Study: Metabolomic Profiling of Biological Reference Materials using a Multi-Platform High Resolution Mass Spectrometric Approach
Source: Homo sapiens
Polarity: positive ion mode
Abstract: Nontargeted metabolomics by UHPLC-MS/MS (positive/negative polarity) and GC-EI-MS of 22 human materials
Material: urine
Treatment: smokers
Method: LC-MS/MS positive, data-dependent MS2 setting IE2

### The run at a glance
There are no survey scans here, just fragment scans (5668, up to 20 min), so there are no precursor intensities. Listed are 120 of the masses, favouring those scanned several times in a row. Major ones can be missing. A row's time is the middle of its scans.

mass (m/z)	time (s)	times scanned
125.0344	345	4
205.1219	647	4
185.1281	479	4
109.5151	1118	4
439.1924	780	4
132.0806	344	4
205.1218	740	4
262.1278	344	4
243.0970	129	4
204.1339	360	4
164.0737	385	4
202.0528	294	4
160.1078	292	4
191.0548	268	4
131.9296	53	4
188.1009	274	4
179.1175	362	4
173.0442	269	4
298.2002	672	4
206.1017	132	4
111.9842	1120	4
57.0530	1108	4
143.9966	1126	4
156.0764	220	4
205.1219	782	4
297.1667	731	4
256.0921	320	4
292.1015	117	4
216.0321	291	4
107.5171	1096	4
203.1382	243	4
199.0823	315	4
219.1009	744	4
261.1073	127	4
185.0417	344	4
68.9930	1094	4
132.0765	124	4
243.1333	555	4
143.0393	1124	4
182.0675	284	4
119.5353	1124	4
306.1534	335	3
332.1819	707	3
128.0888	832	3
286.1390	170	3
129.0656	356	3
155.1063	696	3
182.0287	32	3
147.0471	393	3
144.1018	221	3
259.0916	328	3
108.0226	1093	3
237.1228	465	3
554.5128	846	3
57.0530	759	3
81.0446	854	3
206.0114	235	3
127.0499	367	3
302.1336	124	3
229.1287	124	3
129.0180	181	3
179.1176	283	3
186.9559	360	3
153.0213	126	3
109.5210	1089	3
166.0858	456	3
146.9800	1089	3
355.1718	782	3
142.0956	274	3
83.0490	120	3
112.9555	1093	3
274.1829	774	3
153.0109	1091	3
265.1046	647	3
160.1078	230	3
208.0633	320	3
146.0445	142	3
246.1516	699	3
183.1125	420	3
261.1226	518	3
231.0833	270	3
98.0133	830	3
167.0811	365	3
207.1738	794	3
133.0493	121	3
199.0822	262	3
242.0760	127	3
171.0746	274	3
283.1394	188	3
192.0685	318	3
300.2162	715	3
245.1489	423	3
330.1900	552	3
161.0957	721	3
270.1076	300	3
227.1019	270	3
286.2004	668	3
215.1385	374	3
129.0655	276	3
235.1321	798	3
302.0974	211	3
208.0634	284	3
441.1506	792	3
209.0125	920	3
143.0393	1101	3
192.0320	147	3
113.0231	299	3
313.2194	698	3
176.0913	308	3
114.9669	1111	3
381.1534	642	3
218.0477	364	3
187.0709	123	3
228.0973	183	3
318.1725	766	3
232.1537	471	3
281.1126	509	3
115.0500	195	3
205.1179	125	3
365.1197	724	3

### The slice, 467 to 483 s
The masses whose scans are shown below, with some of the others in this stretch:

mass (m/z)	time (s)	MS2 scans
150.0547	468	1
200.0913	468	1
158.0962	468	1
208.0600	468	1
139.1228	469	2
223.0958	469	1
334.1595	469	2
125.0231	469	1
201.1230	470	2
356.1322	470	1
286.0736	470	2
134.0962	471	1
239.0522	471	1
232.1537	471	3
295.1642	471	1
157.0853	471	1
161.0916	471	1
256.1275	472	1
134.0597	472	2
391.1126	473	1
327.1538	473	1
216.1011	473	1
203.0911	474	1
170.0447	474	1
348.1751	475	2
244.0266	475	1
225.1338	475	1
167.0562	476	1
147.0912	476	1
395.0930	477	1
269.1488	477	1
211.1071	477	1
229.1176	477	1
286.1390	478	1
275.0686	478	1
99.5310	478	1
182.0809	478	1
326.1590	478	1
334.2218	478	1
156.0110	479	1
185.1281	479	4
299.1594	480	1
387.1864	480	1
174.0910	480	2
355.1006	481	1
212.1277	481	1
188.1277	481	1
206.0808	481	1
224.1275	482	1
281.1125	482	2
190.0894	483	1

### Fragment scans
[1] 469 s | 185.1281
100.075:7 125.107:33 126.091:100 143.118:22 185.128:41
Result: Ion formula C9H17N2O2+; adduct and structure open. Class: Pyrrolidines.
Assigned peaks:
- 185.128 C9H17N2O2+ precursor
- 143.118 C7H15N2O+
- 126.091 C7H12NO+
- 125.107 C7H13N2+
- 100.075 C5H10NO+

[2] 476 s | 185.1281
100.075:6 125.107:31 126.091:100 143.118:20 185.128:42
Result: Ion formula C9H17N2O2+; adduct and structure open. Class: Pyrrolidines.
Assigned peaks:
- 185.128 C9H17N2O2+ precursor
- 143.118 C7H15N2O+
- 126.091 C7H12NO+
- 125.107 C7H13N2+
- 100.075 C5H10NO+

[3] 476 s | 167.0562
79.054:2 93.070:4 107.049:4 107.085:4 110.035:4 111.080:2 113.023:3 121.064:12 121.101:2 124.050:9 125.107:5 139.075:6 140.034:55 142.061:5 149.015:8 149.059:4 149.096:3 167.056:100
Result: Ion formula C6H7N4O2+; adduct and structure open. This scan alone may not settle the call.

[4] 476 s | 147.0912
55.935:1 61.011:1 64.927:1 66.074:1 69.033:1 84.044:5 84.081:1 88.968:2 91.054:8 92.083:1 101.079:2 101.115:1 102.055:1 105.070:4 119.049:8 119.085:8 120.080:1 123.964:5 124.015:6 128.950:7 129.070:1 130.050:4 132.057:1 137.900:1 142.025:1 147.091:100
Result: Tentative composition C9H11N2+.

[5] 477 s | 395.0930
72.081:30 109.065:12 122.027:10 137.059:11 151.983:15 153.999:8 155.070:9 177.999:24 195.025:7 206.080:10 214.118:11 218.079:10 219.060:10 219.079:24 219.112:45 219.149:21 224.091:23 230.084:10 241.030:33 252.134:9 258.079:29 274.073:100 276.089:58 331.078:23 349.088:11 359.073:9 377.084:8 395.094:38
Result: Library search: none. Ranked ion formulas (unconfirmed): C14H23N2O7S2+ 0.42; C17H20ClN4O3S+ 0.13; C16H20N4O4PS+ 0.08. Precursor loses CH2O2 to 349.088, CH2O2 + H2O to 331.078. Small ions: 155.070 C8H11O3+, 109.065 C7H9O+, 72.081 C4H10N+.

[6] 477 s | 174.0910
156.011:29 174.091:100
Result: Ion formula C11H12NO+; adduct and structure open. This scan alone may not settle the call.

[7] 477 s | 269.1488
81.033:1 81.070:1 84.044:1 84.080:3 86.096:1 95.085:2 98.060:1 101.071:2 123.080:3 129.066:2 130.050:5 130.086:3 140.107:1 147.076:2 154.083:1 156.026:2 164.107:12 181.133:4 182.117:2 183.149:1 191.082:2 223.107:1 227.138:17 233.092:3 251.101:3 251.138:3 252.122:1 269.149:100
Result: Likely formula C13H20N2O4 ([M+H]+, ion C13H21N2O4+). Class: Carboxylic acids and derivatives.
Assigned peaks:
- 269.149 C13H21N2O4+ precursor
- 252.122 C13H18NO4+
- 251.138 C13H19N2O3+
- 227.138 C11H19N2O3+
- 223.107 C11H15N2O3+
- 191.082 C10H11N2O2+
- 183.149 C10H19N2O+
- 182.117 C10H16NO2+
- 181.133 C10H17N2O+
- 164.107 C10H14NO+
- 147.076 C5H11N2O3+
- 140.107 C8H14NO+
- 130.086 C6H12NO2+
- 130.050 C5H8NO3+
- 129.066 C5H9N2O2+
- 123.080 C8H11O+
- 101.071 C4H9N2O+
- 98.060 C5H8NO+
- 95.085 C7H11+
- 86.096 C5H12N+
- 84.080 C5H10N+
- 84.044 C4H6NO+
- 81.070 C6H9+
- 81.033 C5H5O+
Structure candidates for C13H20N2O4 [M+H]+, most likely first:
- CC(=O)NC(CCCCNCc1ccco1)C(=O)O (13%)
- other (87%)

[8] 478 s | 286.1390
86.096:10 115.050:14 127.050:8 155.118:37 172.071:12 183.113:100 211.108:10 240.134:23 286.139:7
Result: Ion formula C12H20N3O5+; adduct and structure open.
Assigned peaks:
- 286.139 C12H20N3O5+ precursor
- 240.134 C11H18N3O3+
- 211.108 C10H15N2O3+
- 183.113 C9H15N2O2+
- 172.071 C6H10N3O3+
- 155.118 C8H15N2O+
- 127.050 C5H7N2O2+
- 115.050 C4H7N2O2+
- 86.096 C5H12N+

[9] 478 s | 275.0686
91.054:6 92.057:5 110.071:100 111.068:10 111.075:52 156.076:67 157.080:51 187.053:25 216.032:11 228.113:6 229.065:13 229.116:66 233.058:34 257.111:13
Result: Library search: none. No confident formula. Precursor loses C2H2O to 233.058. Small ions: 110.071 C5H8N3+, 91.054 C7H7+. Commonly read as 110.071 (histidine immonium), though other structures fit.

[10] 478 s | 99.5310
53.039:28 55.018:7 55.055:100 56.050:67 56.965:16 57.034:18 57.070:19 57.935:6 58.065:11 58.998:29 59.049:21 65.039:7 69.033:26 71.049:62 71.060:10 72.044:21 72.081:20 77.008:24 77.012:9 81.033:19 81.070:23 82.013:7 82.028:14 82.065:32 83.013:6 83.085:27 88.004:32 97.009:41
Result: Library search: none. No confident formula.

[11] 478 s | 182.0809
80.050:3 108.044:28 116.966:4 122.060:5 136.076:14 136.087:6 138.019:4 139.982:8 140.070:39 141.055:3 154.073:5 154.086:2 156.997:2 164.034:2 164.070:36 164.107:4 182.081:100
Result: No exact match. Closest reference: 3-Hydroxyacetaminophen, CC(=O)Nc1ccc(O)c(O)c1 ([M+H]+ 168.0655), shifted by +14.0157 (+CH2). 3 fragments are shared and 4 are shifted. Formula C9H11NO3, [M+H]+. The formula is firmer than the structure.
Assigned peaks:
- 182.081 C9H12NO3+ precursor
- 164.070 C9H10NO2+
- 141.055 C7H9O3+
- 140.070 C7H10NO2+
- 136.076 C8H10NO+
- 122.060 C7H8NO+
- 108.044 C6H6NO+
- 80.050 C5H6N+

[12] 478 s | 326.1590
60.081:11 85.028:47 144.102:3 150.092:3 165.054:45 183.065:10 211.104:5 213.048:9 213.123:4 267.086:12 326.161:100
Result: Likely formula C16H23NO6 ([M+H]+, ion C16H24NO6+).
Assigned peaks:
- 326.161 C16H24NO6+ precursor
- 267.086 C13H15O6+
- 183.065 C9H11O4+
- 165.054 C9H9O3+
- 150.092 C9H12NO+
- 144.102 C7H14NO2+
- 85.028 C4H5O2+
- 60.081 C3H10N+
Structure candidates for C16H23NO6 [M+H]+, most likely first:
- C[N+](C)(C)CC(CC(=O)[O-])OC(=O)CCc1cc(O)cc(O)c1 (in silico) (13%)
- other (87%)

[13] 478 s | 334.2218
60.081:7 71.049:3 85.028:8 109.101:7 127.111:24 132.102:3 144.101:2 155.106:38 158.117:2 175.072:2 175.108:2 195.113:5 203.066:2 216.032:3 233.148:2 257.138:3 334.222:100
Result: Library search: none. Ranked ion formulas (unconfirmed): C16H32NO6+ 0.81. If C16H32NO6+: assigned ions: 257.138 C13H21O5+, 158.117 C8H16NO2+, 155.106 C9H15O2+, 127.111 C8H15O+, 109.101 C8H13+, 85.028 C4H5O2+, 71.049 C4H7O+.

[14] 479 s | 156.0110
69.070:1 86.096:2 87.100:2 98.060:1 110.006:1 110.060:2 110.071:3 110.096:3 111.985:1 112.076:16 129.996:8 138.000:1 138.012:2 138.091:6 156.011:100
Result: Ion formula C6H6NO2S+; adduct and structure open. This ion alone may not settle the call.

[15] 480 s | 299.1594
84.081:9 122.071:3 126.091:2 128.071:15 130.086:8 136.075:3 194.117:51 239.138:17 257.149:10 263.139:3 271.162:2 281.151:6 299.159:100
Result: Ion formula C14H23N2O5+; adduct and structure open. Class: Carboxylic acids and derivatives.
Assigned peaks:
- 299.159 C14H23N2O5+ precursor
- 263.139 C14H19N2O3+
- 257.149 C12H21N2O4+
- 239.138 C12H19N2O3+
- 194.117 C11H16NO2+
- 136.075 C8H10NO+
- 130.086 C6H12NO2+
- 128.071 C6H10NO2+
- 126.091 C7H12NO+
- 84.081 C5H10N+

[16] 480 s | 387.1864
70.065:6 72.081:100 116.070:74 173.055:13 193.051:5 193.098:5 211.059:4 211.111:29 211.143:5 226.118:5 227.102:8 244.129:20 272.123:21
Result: Likely formula C16H26N4O7 ([M+H]+, ion C16H27N4O7+).
Assigned peaks:
- 272.123 C11H18N3O5+
- 244.129 C10H18N3O4+
- 227.102 C10H15N2O4+
- 226.118 C10H16N3O3+
- 211.143 C11H19N2O2+
- 211.059 C10H11O5+
- 193.098 C10H13N2O2+
- 173.055 C6H9N2O4+
- 116.070 C5H10NO2+
- 72.081 C4H10N+
- 70.065 C4H8N+
Structure candidates for C16H26N4O7 [M+H]+, most likely first:
- CC(C)C(NC(=O)C(CC(=O)O)NC(=O)CN)C(=O)N1CCCC1C(=O)O (in silico) (14%)
- other (86%)

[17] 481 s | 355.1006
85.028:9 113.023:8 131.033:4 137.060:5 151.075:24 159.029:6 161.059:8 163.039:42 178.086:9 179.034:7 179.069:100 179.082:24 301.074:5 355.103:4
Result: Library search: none. Ranked ion formulas (unconfirmed): C10H20N4O8P+ 0.38. Precursor loses C6H8O6 to 179.069. Small ions: 113.023 C5H5O3+, 85.028 C4H5O2+.

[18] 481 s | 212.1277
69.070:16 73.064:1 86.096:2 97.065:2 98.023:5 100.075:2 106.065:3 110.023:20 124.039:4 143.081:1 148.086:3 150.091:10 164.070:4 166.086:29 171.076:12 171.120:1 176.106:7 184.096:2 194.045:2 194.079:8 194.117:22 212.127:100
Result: Ion formula C11H18NO3+; adduct and structure open.
Assigned peaks:
- 212.127 C11H18NO3+ precursor
- 194.117 C11H16NO2+
- 184.096 C9H14NO3+
- 176.106 C11H14NO+
- 166.086 C9H12NO2+
- 164.070 C9H10NO2+
- 150.091 C9H12NO+
- 124.039 C6H6NO2+
- 110.023 C5H4NO2+
- 106.065 C7H8N+
- 100.075 C5H10NO+
- 98.023 C4H4NO2+
- 97.065 C6H9O+
- 86.096 C5H12N+
- 73.064 C4H9O+
- 69.070 C5H9+

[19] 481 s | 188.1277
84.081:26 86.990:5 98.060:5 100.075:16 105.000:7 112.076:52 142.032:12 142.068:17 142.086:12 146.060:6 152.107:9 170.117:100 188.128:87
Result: Likely formula C9H17NO3 ([M+H]+, ion C9H18NO3+).
Assigned peaks:
- 188.128 C9H18NO3+ precursor
- 170.117 C9H16NO2+
- 152.107 C9H14NO+
- 142.086 C7H12NO2+
- 112.076 C6H10NO+
- 100.075 C5H10NO+
- 98.060 C5H8NO+
- 84.081 C5H10N+

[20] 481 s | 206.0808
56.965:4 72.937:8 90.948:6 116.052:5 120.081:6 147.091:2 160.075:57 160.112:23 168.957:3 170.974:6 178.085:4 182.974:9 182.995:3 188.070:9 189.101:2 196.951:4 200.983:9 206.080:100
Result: Likely formula C11H11NO3 ([M+H]+, ion C11H12NO3+).
Assigned peaks:
- 206.080 C11H12NO3+ precursor
- 188.070 C11H10NO2+
- 160.075 C10H10NO+
- 120.081 C8H10N+

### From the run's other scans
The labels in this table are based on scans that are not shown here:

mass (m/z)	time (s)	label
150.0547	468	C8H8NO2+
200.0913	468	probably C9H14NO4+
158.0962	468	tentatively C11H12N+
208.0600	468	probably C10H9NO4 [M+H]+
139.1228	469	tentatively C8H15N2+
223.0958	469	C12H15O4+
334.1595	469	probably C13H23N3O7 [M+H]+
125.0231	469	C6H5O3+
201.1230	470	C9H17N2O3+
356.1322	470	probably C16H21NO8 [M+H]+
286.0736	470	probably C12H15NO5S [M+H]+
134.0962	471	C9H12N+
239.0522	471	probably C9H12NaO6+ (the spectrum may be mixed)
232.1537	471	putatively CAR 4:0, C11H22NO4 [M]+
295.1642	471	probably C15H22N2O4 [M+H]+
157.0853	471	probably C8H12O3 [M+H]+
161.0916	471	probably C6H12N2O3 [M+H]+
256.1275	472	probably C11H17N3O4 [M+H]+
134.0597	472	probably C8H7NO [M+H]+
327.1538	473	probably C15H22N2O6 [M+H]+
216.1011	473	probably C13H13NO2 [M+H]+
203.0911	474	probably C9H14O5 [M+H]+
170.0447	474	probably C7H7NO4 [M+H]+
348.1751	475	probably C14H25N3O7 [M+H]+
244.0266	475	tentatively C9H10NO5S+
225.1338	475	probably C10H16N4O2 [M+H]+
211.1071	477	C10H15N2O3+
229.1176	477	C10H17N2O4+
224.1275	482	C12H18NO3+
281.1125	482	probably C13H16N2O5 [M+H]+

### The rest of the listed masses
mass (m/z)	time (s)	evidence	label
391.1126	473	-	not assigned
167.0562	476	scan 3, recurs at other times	probably C6H7N4O2+ (perhaps background, or a peak's tail)
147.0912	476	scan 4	tentatively C9H11N2+
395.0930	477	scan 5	not assigned
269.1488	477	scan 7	probably C13H20N2O4 [M+H]+
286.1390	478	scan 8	C12H20N3O5+
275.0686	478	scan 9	not assigned
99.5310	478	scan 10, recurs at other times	not assigned (perhaps background, or a peak's tail)
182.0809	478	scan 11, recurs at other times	probably C9H11NO3 [M+H]+ (perhaps background, or a peak's tail)
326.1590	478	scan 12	probably C16H23NO6 [M+H]+
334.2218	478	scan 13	not assigned
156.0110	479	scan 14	probably C6H6NO2S+
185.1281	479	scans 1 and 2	C9H17N2O2+
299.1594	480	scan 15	C14H23N2O5+
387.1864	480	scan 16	probably C16H26N4O7 [M+H]+
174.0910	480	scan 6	probably C11H12NO+
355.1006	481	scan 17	not assigned
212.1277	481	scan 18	C11H18NO3+
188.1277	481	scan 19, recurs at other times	probably C9H17NO3 [M+H]+ (perhaps background, or a peak's tail)
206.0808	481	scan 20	probably C11H11NO3 [M+H]+
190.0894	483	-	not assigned